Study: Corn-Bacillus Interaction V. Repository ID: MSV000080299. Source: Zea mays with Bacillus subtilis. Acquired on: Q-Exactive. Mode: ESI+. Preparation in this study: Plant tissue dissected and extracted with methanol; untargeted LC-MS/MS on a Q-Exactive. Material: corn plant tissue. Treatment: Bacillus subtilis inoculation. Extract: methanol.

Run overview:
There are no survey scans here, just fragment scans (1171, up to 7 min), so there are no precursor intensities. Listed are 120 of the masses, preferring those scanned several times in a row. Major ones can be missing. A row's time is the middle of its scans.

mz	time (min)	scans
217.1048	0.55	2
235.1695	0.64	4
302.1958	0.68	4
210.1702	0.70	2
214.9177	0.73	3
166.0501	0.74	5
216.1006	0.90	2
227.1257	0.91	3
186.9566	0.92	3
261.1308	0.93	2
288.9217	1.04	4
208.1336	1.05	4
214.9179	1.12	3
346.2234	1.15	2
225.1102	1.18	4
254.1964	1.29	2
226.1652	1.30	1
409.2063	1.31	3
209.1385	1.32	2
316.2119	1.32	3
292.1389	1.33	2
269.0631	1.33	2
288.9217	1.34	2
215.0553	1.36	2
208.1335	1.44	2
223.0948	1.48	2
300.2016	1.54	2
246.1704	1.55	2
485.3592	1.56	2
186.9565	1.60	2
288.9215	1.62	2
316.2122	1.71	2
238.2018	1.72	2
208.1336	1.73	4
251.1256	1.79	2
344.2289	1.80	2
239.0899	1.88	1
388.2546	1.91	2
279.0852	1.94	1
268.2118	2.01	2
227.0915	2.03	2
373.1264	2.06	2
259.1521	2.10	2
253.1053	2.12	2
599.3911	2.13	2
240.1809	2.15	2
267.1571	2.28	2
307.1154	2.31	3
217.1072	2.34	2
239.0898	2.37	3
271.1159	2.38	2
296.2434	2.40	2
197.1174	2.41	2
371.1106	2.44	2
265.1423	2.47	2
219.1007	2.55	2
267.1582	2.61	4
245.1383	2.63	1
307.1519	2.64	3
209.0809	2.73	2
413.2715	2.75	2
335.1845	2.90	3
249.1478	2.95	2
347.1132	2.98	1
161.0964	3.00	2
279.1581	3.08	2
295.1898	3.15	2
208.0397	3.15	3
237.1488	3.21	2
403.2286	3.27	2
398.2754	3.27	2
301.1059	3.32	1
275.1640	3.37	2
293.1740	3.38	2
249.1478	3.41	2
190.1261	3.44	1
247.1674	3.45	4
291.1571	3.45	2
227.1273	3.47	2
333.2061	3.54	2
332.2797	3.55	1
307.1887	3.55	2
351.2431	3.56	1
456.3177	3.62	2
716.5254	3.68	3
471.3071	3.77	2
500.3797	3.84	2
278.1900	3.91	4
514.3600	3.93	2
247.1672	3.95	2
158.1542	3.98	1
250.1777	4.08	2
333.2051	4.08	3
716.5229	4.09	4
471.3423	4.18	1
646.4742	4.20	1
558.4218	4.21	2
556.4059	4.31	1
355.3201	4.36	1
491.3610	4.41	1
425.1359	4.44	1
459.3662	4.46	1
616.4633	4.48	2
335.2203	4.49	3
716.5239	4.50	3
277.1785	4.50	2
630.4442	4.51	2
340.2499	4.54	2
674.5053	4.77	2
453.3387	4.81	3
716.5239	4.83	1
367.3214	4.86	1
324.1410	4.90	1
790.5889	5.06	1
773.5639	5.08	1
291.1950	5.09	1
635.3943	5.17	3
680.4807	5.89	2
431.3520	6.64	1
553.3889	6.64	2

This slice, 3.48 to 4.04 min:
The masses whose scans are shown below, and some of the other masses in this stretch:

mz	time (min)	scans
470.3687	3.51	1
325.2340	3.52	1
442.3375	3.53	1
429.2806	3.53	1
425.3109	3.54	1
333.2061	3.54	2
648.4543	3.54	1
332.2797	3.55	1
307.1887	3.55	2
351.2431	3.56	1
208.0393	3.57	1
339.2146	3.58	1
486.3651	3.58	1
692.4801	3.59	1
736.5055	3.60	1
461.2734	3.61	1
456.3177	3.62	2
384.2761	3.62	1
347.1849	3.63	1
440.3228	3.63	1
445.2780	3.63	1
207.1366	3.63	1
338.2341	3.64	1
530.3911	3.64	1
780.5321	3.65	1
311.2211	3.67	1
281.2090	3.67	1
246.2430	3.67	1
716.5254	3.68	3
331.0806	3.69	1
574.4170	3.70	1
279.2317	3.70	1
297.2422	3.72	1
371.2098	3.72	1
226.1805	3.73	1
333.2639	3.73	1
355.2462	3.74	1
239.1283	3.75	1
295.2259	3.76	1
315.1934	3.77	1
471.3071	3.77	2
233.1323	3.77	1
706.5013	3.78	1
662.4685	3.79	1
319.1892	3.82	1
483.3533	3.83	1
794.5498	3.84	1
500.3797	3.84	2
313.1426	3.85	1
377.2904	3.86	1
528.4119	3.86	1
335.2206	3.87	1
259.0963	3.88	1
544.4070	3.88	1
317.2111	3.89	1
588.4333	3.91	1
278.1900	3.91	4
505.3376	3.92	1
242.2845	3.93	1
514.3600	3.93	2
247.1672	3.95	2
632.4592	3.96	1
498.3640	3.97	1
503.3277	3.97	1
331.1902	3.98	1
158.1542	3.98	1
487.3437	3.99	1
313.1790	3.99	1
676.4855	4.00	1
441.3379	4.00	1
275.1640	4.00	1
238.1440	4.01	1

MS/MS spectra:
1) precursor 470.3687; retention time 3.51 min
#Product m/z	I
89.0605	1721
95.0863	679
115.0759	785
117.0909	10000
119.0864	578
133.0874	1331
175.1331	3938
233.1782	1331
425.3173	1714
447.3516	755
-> Ion C23H52NO8+, likely [M+NH4]+ of C23H48O8; structure open. This scan alone may not settle the call.
Peak assignments:
  m/z 89.0605 C4H9O2+
  m/z 95.0863 C7H11+
  m/z 115.0759 C6H11O2+
  m/z 117.0909 C6H13O2+
  m/z 119.0864 C9H11+
  m/z 175.1331 C9H19O3+
  m/z 233.1782 C15H23NO+•
Chance of each structure for C23H48O8 [M+NH4]+:
  0.26 CCOCC(C)OCC(C)OCC(C)OCC(C)OCC(C)OCC(C)OCC(C)O
  0.07 CCOC(C)COC(C)COC(C)COC(C)COC(C)COC(C)COC(C)CO
  0.03 COCC(C)OCC(C)OCC(C)OCC(C)OCC(C)OCC(C)OCC(C)OC
  0.64 other

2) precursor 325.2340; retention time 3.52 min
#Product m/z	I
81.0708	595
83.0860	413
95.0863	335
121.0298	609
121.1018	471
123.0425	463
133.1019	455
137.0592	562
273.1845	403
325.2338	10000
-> Fragments with one fitting formula: 121.1018 C9H13+, 95.0863 C7H11+, 83.0860 C6H11+, 81.0708 C6H9+. No formula scored well. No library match.

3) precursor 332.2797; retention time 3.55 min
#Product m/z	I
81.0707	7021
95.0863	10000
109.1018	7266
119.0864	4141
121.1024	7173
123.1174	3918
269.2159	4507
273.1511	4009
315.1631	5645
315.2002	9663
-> Tentative composition C18H38NO4+. This scan alone may not settle the call.

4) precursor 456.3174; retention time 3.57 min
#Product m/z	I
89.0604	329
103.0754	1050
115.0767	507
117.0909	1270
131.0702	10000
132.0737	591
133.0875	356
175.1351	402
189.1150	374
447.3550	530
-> Ion C21H46NO9+, likely [M+NH4]+ of C21H42O9; structure open. Class: Organooxygen compounds.
Peak assignments:
  m/z 103.0754 C5H11O2+
  m/z 117.0909 C6H13O2+
  m/z 131.0702 C6H11O3+
Chance of each structure for C21H42O9 [M+NH4]+:
  0.19 CC(O)COC(C)COC(C)COC(C)COC(C)COC(C)COC(C)C(=O)O (in silico)
  0.08 CC(O)COC(C)COC(C)COC(C)COC(C)COC(C)COCCC(=O)O
  0.73 other

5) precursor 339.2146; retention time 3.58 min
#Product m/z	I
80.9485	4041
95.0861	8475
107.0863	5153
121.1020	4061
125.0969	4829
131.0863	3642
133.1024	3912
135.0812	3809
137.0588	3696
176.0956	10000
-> Fragments with one fitting formula: 135.0812 C9H11O+, 131.0863 C10H11+, 125.0969 C8H13O+, 121.1020 C9H13+, 107.0863 C8H11+, 95.0861 C7H11+. No formula scored well. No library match.

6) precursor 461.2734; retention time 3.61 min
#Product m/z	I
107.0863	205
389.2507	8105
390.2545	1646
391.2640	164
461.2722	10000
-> Elutes with scan 4, and together they fit one molecule, C21H42O9, as [M+NH4]+ there and [M+Na]+ here. [M+Na]+ of C21H42O9; a weak lead is CCCCCCOCCOCCOCCOCCOCCOCCOCCC(=O)O or something close to it. Class: Carboxylic acids and derivatives.
Chance of each structure for C21H42O9 [M+Na]+:
  0.38 CCCCCCOCCOCCOCCOCCOCCOCCOCCC(=O)O
  0.17 CC(O)COC(C)COC(C)COC(C)COC(C)COC(C)COCCC(=O)O
  0.03 CC(O)COC(C)COC(C)COC(C)COC(C)COC(C)COC(C)C(=O)O (in silico)
  0.42 other

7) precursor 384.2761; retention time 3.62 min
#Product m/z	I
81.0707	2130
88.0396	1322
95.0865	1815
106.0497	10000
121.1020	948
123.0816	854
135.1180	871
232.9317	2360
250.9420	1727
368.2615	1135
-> Level 4: C21H37NO5 | [M+H]+.
Peak assignments:
  m/z 81.0707 C6H9+
  m/z 88.0396 C3H6NO2+
  m/z 95.0865 C7H11+
  m/z 106.0497 C3H8NO3+
  m/z 121.1020 C9H13+

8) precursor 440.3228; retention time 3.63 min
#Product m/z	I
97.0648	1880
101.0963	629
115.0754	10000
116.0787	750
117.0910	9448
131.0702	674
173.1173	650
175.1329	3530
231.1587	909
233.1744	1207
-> Ion C21H46NO8+, likely [M+NH4]+ of C21H42O8; structure open. Class: Organooxygen compounds.
Peak assignments:
  m/z 97.0648 C6H9O+
  m/z 101.0963 C6H13O+
  m/z 115.0754 C6H11O2+
  m/z 117.0910 C6H13O2+
  m/z 131.0702 C6H11O3+
  m/z 173.1173 C9H17O3+
  m/z 175.1329 C9H19O3+
  m/z 231.1587 C12H23O4+
  m/z 233.1744 C12H25O4+
Chance of each structure for C21H42O8 [M+NH4]+:
  0.13 CC(O)COC(C)COC(C)COC(C)COC(C)COC(C)COCC1CO1 (in silico)
  0.87 other

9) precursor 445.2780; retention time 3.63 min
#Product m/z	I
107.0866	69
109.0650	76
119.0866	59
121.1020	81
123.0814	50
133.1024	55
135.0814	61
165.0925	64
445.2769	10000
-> Elutes with scan 8, and the two masses fit one molecule, C21H42O8, as [M+NH4]+ there and [M+Na]+ here. So this ion is probably C21H42NaO8+.
Peak assignments:
  m/z 107.0866 C8H11+
  m/z 109.0650 C7H9O+
  m/z 121.1020 C9H13+
  m/z 123.0814 C8H11O+
  m/z 135.0814 C9H11O+
  m/z 445.2769 C21H42NaO8+ precursor

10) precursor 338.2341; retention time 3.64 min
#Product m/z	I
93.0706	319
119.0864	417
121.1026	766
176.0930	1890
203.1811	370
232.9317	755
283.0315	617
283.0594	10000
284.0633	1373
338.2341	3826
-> Tentative composition C19H32NO4+. This scan alone may not settle the call. Some main peaks are unassigned, so the spectrum may be mixed.

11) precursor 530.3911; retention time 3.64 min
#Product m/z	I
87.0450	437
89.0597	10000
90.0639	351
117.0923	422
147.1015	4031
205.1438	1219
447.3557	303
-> Ion C25H56NO10+, likely [M+NH4]+ of C25H52O10; structure open.
Peak assignments:
  m/z 87.0450 C4H7O2+
  m/z 89.0597 C4H9O2+
  m/z 147.1015 C7H15O3+
  m/z 205.1438 C10H21O4+
Chance of each structure for C25H52O10 [M+NH4]+:
  0.08 CC(CO)OCC(C)OCC(C)OCC(C)OCC(C)OCC(C)OCC(C)OCCOCCO (in silico)
  0.03 COCC(O)COC(C)COC(C)COC(C)COC(C)COC(C)COC(C)COC(C)CO
  0.89 other

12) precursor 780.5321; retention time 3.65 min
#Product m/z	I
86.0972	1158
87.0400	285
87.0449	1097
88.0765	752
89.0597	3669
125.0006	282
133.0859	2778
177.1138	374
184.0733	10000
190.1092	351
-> Fragments with one fitting formula: 89.0597 C4H9O2+, 88.0765 C4H10NO+, 87.0449 C4H7O2+, 86.0972 C5H12N+. No formula scored well. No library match.

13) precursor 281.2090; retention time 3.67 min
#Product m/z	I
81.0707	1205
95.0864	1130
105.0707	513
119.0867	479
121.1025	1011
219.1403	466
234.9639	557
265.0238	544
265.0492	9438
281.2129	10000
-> Fragments with one fitting formula: 81.0707 C6H9+. No formula scored well. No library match.

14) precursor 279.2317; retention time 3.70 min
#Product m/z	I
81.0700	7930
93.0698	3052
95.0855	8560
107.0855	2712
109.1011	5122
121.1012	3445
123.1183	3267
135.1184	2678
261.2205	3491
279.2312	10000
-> Ion formula C18H31O2+; adduct and structure open. Class: Fatty Acyls. May be an in-source fragment.
Peak assignments:
  m/z 81.0700 C6H9+
  m/z 93.0698 C7H9+
  m/z 95.0855 C7H11+
  m/z 107.0855 C8H11+
  m/z 109.1011 C8H13+
  m/z 121.1012 C9H13+
  m/z 261.2205 C18H29O+ loss of H2O
  m/z 279.2312 C18H31O2+ precursor

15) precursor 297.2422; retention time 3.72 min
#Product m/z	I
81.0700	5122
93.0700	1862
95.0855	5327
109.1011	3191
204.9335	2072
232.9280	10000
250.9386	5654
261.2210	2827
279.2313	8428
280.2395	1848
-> Ion formula C18H33O3+; adduct and structure open.
Peak assignments:
  m/z 81.0700 C6H9+
  m/z 93.0700 C7H9+
  m/z 95.0855 C7H11+
  m/z 109.1011 C8H13+
  m/z 261.2210 C18H29O+ loss of 2 H2O
  m/z 279.2313 C18H31O2+ loss of H2O

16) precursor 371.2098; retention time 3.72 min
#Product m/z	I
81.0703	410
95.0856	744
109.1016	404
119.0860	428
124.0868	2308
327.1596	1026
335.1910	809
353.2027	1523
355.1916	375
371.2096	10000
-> Fragments with one fitting formula: 119.0860 C9H11+, 109.1016 C8H13+, 95.0856 C7H11+, 81.0703 C6H9+. No formula scored well. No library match.

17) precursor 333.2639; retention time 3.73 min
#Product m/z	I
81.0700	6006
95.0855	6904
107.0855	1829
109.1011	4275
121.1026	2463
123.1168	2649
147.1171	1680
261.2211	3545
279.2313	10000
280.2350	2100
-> Ion C18H37O5+, likely [M+H]+ of C18H36O5; structure open. Class: Fatty Acyls.
Peak assignments:
  m/z 81.0700 C6H9+
  m/z 95.0855 C7H11+
  m/z 107.0855 C8H11+
  m/z 109.1011 C8H13+
  m/z 123.1168 C9H15+
  m/z 147.1171 C11H15+
  m/z 261.2211 C18H29O+
  m/z 279.2313 C18H31O2+ loss of 3 H2O

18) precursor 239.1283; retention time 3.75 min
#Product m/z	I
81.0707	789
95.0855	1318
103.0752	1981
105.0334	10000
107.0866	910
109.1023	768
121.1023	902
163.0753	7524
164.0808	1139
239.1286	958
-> Ion C13H19O4+, likely [M+H]+ of C13H18O4; structure open. Class: Benzene and substituted derivatives.
Peak assignments:
  m/z 81.0707 C6H9+
  m/z 95.0855 C7H11+
  m/z 103.0752 C5H11O2+
  m/z 105.0334 C7H5O+
  m/z 107.0866 C8H11+
  m/z 163.0753 C10H11O2+ loss of C3H8O2
  m/z 239.1286 C13H19O4+ precursor

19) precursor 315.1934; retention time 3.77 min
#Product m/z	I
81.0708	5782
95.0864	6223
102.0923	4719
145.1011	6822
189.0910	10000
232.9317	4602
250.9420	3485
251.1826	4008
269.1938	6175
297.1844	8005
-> Fragments with one fitting formula: 145.1011 C11H13+, 102.0923 C5H12NO+, 95.0864 C7H11+, 81.0708 C6H9+. No formula scored well. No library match.

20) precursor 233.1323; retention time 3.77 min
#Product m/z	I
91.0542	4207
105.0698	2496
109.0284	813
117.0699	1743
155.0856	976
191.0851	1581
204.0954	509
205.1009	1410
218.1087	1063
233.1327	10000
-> Ion formula C18H17+; adduct and structure open.
Peak assignments:
  m/z 91.0542 C7H7+
  m/z 105.0698 C8H9+
  m/z 117.0699 C9H9+
  m/z 155.0856 C12H11+ loss of C6H6
  m/z 191.0851 C15H11+ loss of C3H6
  m/z 205.1009 C16H13+ loss of C2H4
  m/z 218.1087 C17H14+•
  m/z 233.1327 C18H17+ precursor
Chance of each structure:
  0.11 C=CC=C1c2ccccc2CCc2ccccc21 as [M+H]+
  0.03 OCCC=C1c2ccccc2CCc2ccccc21 as [M+H-H2O]+
  0.86 other

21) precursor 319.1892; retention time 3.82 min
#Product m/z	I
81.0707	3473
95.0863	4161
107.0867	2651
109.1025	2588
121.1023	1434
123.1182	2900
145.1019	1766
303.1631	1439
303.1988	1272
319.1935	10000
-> Fragments with one fitting formula: 145.1019 C11H13+, 95.0863 C7H11+, 81.0707 C6H9+. No formula scored well. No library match.

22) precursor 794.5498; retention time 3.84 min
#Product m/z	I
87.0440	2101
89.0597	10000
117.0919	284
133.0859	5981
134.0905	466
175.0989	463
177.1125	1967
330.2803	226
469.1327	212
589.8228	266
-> Fragments with one fitting formula: 89.0597 C4H9O2+, 87.0440 C4H7O2+. No formula scored well. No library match.

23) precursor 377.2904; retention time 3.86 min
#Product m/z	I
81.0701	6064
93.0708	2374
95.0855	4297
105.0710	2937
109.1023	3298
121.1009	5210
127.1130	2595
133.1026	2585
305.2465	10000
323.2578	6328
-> Ion formula C20H41O6+; adduct and structure open. Class: Fatty Acyls.
Peak assignments:
  m/z 81.0701 C6H9+
  m/z 93.0708 C7H9+
  m/z 95.0855 C7H11+
  m/z 105.0710 C8H9+
  m/z 121.1009 C9H13+
  m/z 305.2465 C20H33O2+
  m/z 323.2578 C20H35O3+ loss of 3 H2O

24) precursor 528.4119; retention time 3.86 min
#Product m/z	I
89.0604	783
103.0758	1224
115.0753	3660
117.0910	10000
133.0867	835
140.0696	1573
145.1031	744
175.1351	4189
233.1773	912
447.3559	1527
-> Ion formula C26H58NO9+; adduct and structure open. Class: Organooxygen compounds.
Peak assignments:
  m/z 89.0604 C4H9O2+
  m/z 103.0758 C5H11O2+
  m/z 115.0753 C6H11O2+
  m/z 117.0910 C6H13O2+
  m/z 133.0867 C6H13O3+
  m/z 175.1351 C12H17N+•

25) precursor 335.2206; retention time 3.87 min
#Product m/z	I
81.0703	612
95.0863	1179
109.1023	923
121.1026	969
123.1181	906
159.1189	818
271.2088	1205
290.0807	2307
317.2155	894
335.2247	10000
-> Fragments with one fitting formula: 109.1023 C8H13+, 95.0863 C7H11+, 81.0703 C6H9+. No formula scored well. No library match.

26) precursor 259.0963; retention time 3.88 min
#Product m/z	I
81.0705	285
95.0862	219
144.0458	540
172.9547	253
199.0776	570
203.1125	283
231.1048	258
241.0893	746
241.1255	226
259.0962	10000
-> Tentative composition C15H15O4+. This scan alone may not settle the call.

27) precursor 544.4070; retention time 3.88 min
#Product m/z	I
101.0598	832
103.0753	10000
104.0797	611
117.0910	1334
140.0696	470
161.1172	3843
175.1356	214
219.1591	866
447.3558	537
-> Ion C26H58NO10+, likely [M+NH4]+ of C26H54O10; structure open.
Peak assignments:
  m/z 101.0598 C5H9O2+
  m/z 103.0753 C5H11O2+
  m/z 117.0910 C6H13O2+
  m/z 161.1172 C8H17O3+
  m/z 219.1591 C11H23O4+
Chance of each structure for C26H54O10 [M+NH4]+:
  0.13 CC(O)COC(C)COC(C)COC(C)COC(C)COC(C)COC(C)COC(C)COCCO (in silico)
  0.08 CC(CO)OCC(C)OCC(C)OCC(C)OCC(C)OCC(C)OCC(C)OCC(C)OCCO (in silico)
  0.79 other

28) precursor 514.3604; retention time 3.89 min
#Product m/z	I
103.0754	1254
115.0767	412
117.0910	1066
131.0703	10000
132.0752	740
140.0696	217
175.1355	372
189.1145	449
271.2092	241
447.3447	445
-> Ion C24H52NO10+, likely [M+NH4]+ of C24H48O10; structure open. Class: Organooxygen compounds.
Peak assignments:
  m/z 103.0754 C5H11O2+
  m/z 117.0910 C6H13O2+
  m/z 131.0703 C6H11O3+
Chance of each structure for C24H48O10 [M+NH4]+:
  0.13 CC(O)COC(C)COC(C)COC(C)COC(C)COC(C)COC(C)COC(C)C(=O)O (in silico)
  0.10 CC(O)COC(C)COC(C)COC(C)COC(C)COC(C)COC(C)COCCC(=O)O
  0.04 CC(O)COC(C)COC(C)COC(C)C(=O)OC(C)COC(C)COC(C)COC(C)CO
  0.73 other

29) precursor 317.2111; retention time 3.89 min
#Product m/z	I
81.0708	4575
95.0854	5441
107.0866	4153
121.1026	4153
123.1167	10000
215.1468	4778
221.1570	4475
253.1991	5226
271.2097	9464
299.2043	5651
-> Fragments with one fitting formula: 123.1167 C9H15+, 107.0866 C8H11+, 95.0854 C7H11+, 81.0708 C6H9+. No formula scored well. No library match.

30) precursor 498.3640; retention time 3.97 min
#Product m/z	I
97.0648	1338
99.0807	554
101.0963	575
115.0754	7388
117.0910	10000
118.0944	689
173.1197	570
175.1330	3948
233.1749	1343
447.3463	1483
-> Ion C24H52NO9+, likely [M+NH4]+ of C24H48O9; structure open.
Peak assignments:
  m/z 97.0648 C6H9O+
  m/z 99.0807 C6H11O+
  m/z 101.0963 C6H13O+
  m/z 115.0754 C6H11O2+
  m/z 117.0910 C6H13O2+
  m/z 175.1330 C9H19O3+
  m/z 233.1749 C12H25O4+

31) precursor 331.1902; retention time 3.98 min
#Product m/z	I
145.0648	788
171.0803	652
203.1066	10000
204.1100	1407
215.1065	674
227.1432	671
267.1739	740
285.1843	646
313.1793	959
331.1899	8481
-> [M+H]+ of C20H26O4; best candidate, uncertain: 15-Hydroxy-7-oxodehydroabietic acid, CC(C)(O)c1ccc2c(c1)C(=O)CC1C(C)(C(=O)O)CCCC21C. Class: Prenol lipids.
Peak assignments:
  m/z 145.0648 C10H9O+
  m/z 171.0803 C12H11O+
  m/z 203.1066 C13H15O2+
  m/z 215.1065 C14H15O2+
  m/z 227.1432 C16H19O+
  m/z 267.1739 C19H23O+ loss of CH2O2 + H2O
  m/z 285.1843 C19H25O2+ loss of CH2O2
  m/z 313.1793 C20H25O3+ loss of H2O
  m/z 331.1899 C20H27O4+ precursor
Chance of each structure for C20H26O4 [M+H]+:
  0.61 15-Hydroxy-7-oxodehydroabietic acid, CC(C)(O)c1ccc2c(c1)C(=O)CC1C(C)(C(=O)O)CCCC21C
  0.39 other

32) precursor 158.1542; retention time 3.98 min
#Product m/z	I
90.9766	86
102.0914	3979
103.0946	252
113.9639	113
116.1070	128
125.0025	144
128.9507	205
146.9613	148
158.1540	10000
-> Ion C9H20NO+, likely [M+H]+ of C9H19NO; structure open.
Peak assignments:
  m/z 102.0914 C5H12NO+ loss of C4H8
  m/z 158.1540 C9H20NO+ precursor

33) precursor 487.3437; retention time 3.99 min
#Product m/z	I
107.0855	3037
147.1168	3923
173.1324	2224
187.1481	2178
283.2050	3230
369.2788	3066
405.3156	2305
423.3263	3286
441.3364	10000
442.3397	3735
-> Precursor loses CH2O2 to 441.3364, CH2O2 + H2O to 423.3263. Fragments with one fitting formula: 173.1324 C13H17+, 147.1168 C11H15+, 107.0855 C8H11+. No formula scored well. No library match.

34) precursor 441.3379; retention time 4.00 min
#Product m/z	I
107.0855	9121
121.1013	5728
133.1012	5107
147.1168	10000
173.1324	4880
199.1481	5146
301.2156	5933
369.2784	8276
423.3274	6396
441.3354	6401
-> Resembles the [M+H]+ spectrum of 9-acetyl-17-hydroxy-10,14-dimethyl-20-oxahexacyclo[11.9.0.0<2,10>.0<4,9>.0<14, 19>.0<19,21>]docosane (CC(=O)C12CCCCC1CC1C3CC4OC45CC(O)CCC5(C)C3CCC12C, m/z 387.2894); the precursor differs by +C4H6. 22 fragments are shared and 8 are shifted. That gives C29H44O3 ([M+H]+). The scaffold is a hypothesis.
Peak assignments:
  m/z 107.0855 C8H11+
  m/z 121.1013 C9H13+
  m/z 133.1012 C10H13+
  m/z 147.1168 C11H15+
  m/z 173.1324 C13H17+
  m/z 199.1481 C15H19+
  m/z 369.2784 C25H37O2+ loss of C4H8O
  m/z 423.3274 C29H43O2+ loss of H2O
  m/z 441.3354 C29H45O3+ precursor

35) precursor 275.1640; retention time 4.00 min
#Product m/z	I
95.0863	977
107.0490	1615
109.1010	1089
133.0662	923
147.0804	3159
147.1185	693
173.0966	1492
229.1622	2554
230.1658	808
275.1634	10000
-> Ion C17H23O3+, likely [M+H]+ of C17H22O3; structure open.
Peak assignments:
  m/z 95.0863 C7H11+
  m/z 107.0490 C7H7O+
  m/z 109.1010 C8H13+
  m/z 147.0804 C10H11O+
  m/z 173.0966 C12H13O+
  m/z 275.1634 C17H23O3+ precursor
Chance of each structure for C17H22O3 [M+H]+:
  0.48 Podocarpic acid, CC1(C(=O)O)CCCC2(C)c3cc(O)ccc3CCC12
  0.03 CC1(C(=O)O)CCCC2(C)C3C=CC(=O)C=C3CCC12 (in silico)
  0.49 other

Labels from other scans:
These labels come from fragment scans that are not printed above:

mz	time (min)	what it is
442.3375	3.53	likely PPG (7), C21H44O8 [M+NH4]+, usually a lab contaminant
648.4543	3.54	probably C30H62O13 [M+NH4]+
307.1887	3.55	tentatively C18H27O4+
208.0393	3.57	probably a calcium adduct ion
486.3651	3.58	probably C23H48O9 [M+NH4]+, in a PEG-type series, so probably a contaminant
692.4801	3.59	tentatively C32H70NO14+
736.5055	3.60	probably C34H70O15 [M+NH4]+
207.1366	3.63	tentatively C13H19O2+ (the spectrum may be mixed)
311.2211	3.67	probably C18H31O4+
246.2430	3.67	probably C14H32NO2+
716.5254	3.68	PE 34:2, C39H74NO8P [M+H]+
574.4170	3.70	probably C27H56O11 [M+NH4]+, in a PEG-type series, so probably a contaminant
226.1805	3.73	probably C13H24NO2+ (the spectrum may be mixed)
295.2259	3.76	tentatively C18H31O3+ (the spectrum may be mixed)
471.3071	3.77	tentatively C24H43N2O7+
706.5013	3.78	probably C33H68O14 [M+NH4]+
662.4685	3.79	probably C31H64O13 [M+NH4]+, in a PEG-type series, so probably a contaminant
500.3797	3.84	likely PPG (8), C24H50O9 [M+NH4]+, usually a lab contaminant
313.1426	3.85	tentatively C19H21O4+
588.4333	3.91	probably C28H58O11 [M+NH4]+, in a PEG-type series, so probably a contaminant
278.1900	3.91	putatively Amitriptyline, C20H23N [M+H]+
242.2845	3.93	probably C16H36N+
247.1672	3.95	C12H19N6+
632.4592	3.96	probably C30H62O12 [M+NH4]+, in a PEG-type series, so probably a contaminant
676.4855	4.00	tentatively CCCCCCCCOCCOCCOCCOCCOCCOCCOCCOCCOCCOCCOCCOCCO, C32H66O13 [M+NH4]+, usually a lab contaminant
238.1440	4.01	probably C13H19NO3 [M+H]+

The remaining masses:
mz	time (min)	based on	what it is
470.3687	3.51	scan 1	probably C23H48O8 [M+NH4]+
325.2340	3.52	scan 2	not assigned
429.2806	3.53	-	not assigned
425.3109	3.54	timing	probably [M+H]+ of the molecule that gives 442.3375 (likely PPG (7)), usually a lab contaminant
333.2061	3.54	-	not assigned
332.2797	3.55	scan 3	tentatively C18H38NO4+
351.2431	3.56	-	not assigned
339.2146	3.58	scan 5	not assigned
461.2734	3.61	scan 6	tentatively CCCCCCOCCOCCOCCOCCOCCOCCOCCC(=O)O or an isomer, C21H42O9 [M+Na]+, usually a lab contaminant
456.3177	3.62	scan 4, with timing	probably [M+NH4]+ of the molecule that gives 461.2734 (tentatively CCCCCCOCCOCCOCCOCCOCCOCCOCCC(=O)O or an isomer), usually a lab contaminant
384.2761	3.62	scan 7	probably C21H37NO5 [M+H]+
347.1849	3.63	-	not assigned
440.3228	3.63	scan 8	probably C21H42O8 [M+NH4]+
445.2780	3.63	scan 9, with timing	probably [M+Na]+ of the molecule that gives 440.3228 (C21H42O8)
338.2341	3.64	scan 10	tentatively C19H32NO4+ (the spectrum may be mixed)
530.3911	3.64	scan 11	probably C25H52O10 [M+NH4]+, in a PEG-type series, so probably a contaminant
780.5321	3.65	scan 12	not assigned
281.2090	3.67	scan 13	not assigned
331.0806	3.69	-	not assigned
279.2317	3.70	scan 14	C18H31O2+
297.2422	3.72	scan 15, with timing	probably [M+H-2H2O]+ of the molecule that gives 333.2639 (C18H36O5)
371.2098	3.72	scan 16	not assigned
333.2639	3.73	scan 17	probably C18H36O5 [M+H]+
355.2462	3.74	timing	probably [M+Na]+ of the molecule that gives 333.2639 (C18H36O5)
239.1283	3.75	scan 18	probably C13H18O4 [M+H]+
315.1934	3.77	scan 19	not assigned
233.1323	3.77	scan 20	C18H17+
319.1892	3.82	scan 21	not assigned
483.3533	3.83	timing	probably [M+H]+ of the molecule that gives 500.3797 (likely PPG (8)), usually a lab contaminant
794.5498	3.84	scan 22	not assigned
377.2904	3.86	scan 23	C20H41O6+
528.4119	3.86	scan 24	C26H58NO9+
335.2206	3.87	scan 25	not assigned
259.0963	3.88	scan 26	tentatively C15H15O4+
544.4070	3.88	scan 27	probably C26H54O10 [M+NH4]+, in a PEG-type series, so probably a contaminant
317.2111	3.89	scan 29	not assigned
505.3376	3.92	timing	probably [M+Na]+ of the molecule that gives 500.3797 (likely PPG (8)), usually a lab contaminant
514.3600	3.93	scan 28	probably C24H48O10 [M+NH4]+
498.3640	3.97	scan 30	probably C24H48O9 [M+NH4]+
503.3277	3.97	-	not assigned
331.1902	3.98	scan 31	tentatively 15-Hydroxy-7-oxodehydroabietic acid, C20H26O4 [M+H]+
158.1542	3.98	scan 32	probably C9H19NO [M+H]+
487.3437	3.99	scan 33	not assigned
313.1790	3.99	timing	probably [M+H-H2O]+ of the molecule that gives 331.1902 (tentatively 15-Hydroxy-7-oxodehydroabietic acid)
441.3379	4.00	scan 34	probably C29H44O3 [M+H]+
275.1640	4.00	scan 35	probably C17H22O3 [M+H]+

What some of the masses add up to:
- At 3.53 min, 2 masses probably come from one molecule, likely PPG (7) (C21H44O8), usually a lab contaminant: 442.3375 [M+NH4]+ and 425.3109 [M+H]+.
- At 3.61 min, 2 masses probably come from one molecule, tentatively CCCCCCOCCOCCOCCOCCOCCOCCOCCC(=O)O or an isomer (C21H42O9), usually a lab contaminant: 461.2734 [M+Na]+ and 456.3177 [M+NH4]+.
- At 3.63 min, 2 masses probably come from one molecule, C21H42O8: 440.3228 [M+NH4]+ and 445.2780 [M+Na]+.
- At 3.73 min, 3 masses probably come from one molecule, C18H36O5: 333.2639 [M+H]+, 355.2462 [M+Na]+ and 297.2422 [M+H-2H2O]+.
- At 3.84 min, 3 masses probably come from one molecule, likely PPG (8) (C24H50O9), usually a lab contaminant: 500.3797 [M+NH4]+, 483.3533 [M+H]+ and 505.3376 [M+Na]+.
- At 3.98 min, 2 masses probably come from one molecule, tentatively 15-Hydroxy-7-oxodehydroabietic acid (C20H26O4): 331.1902 [M+H]+ and 313.1790 [M+H-H2O]+.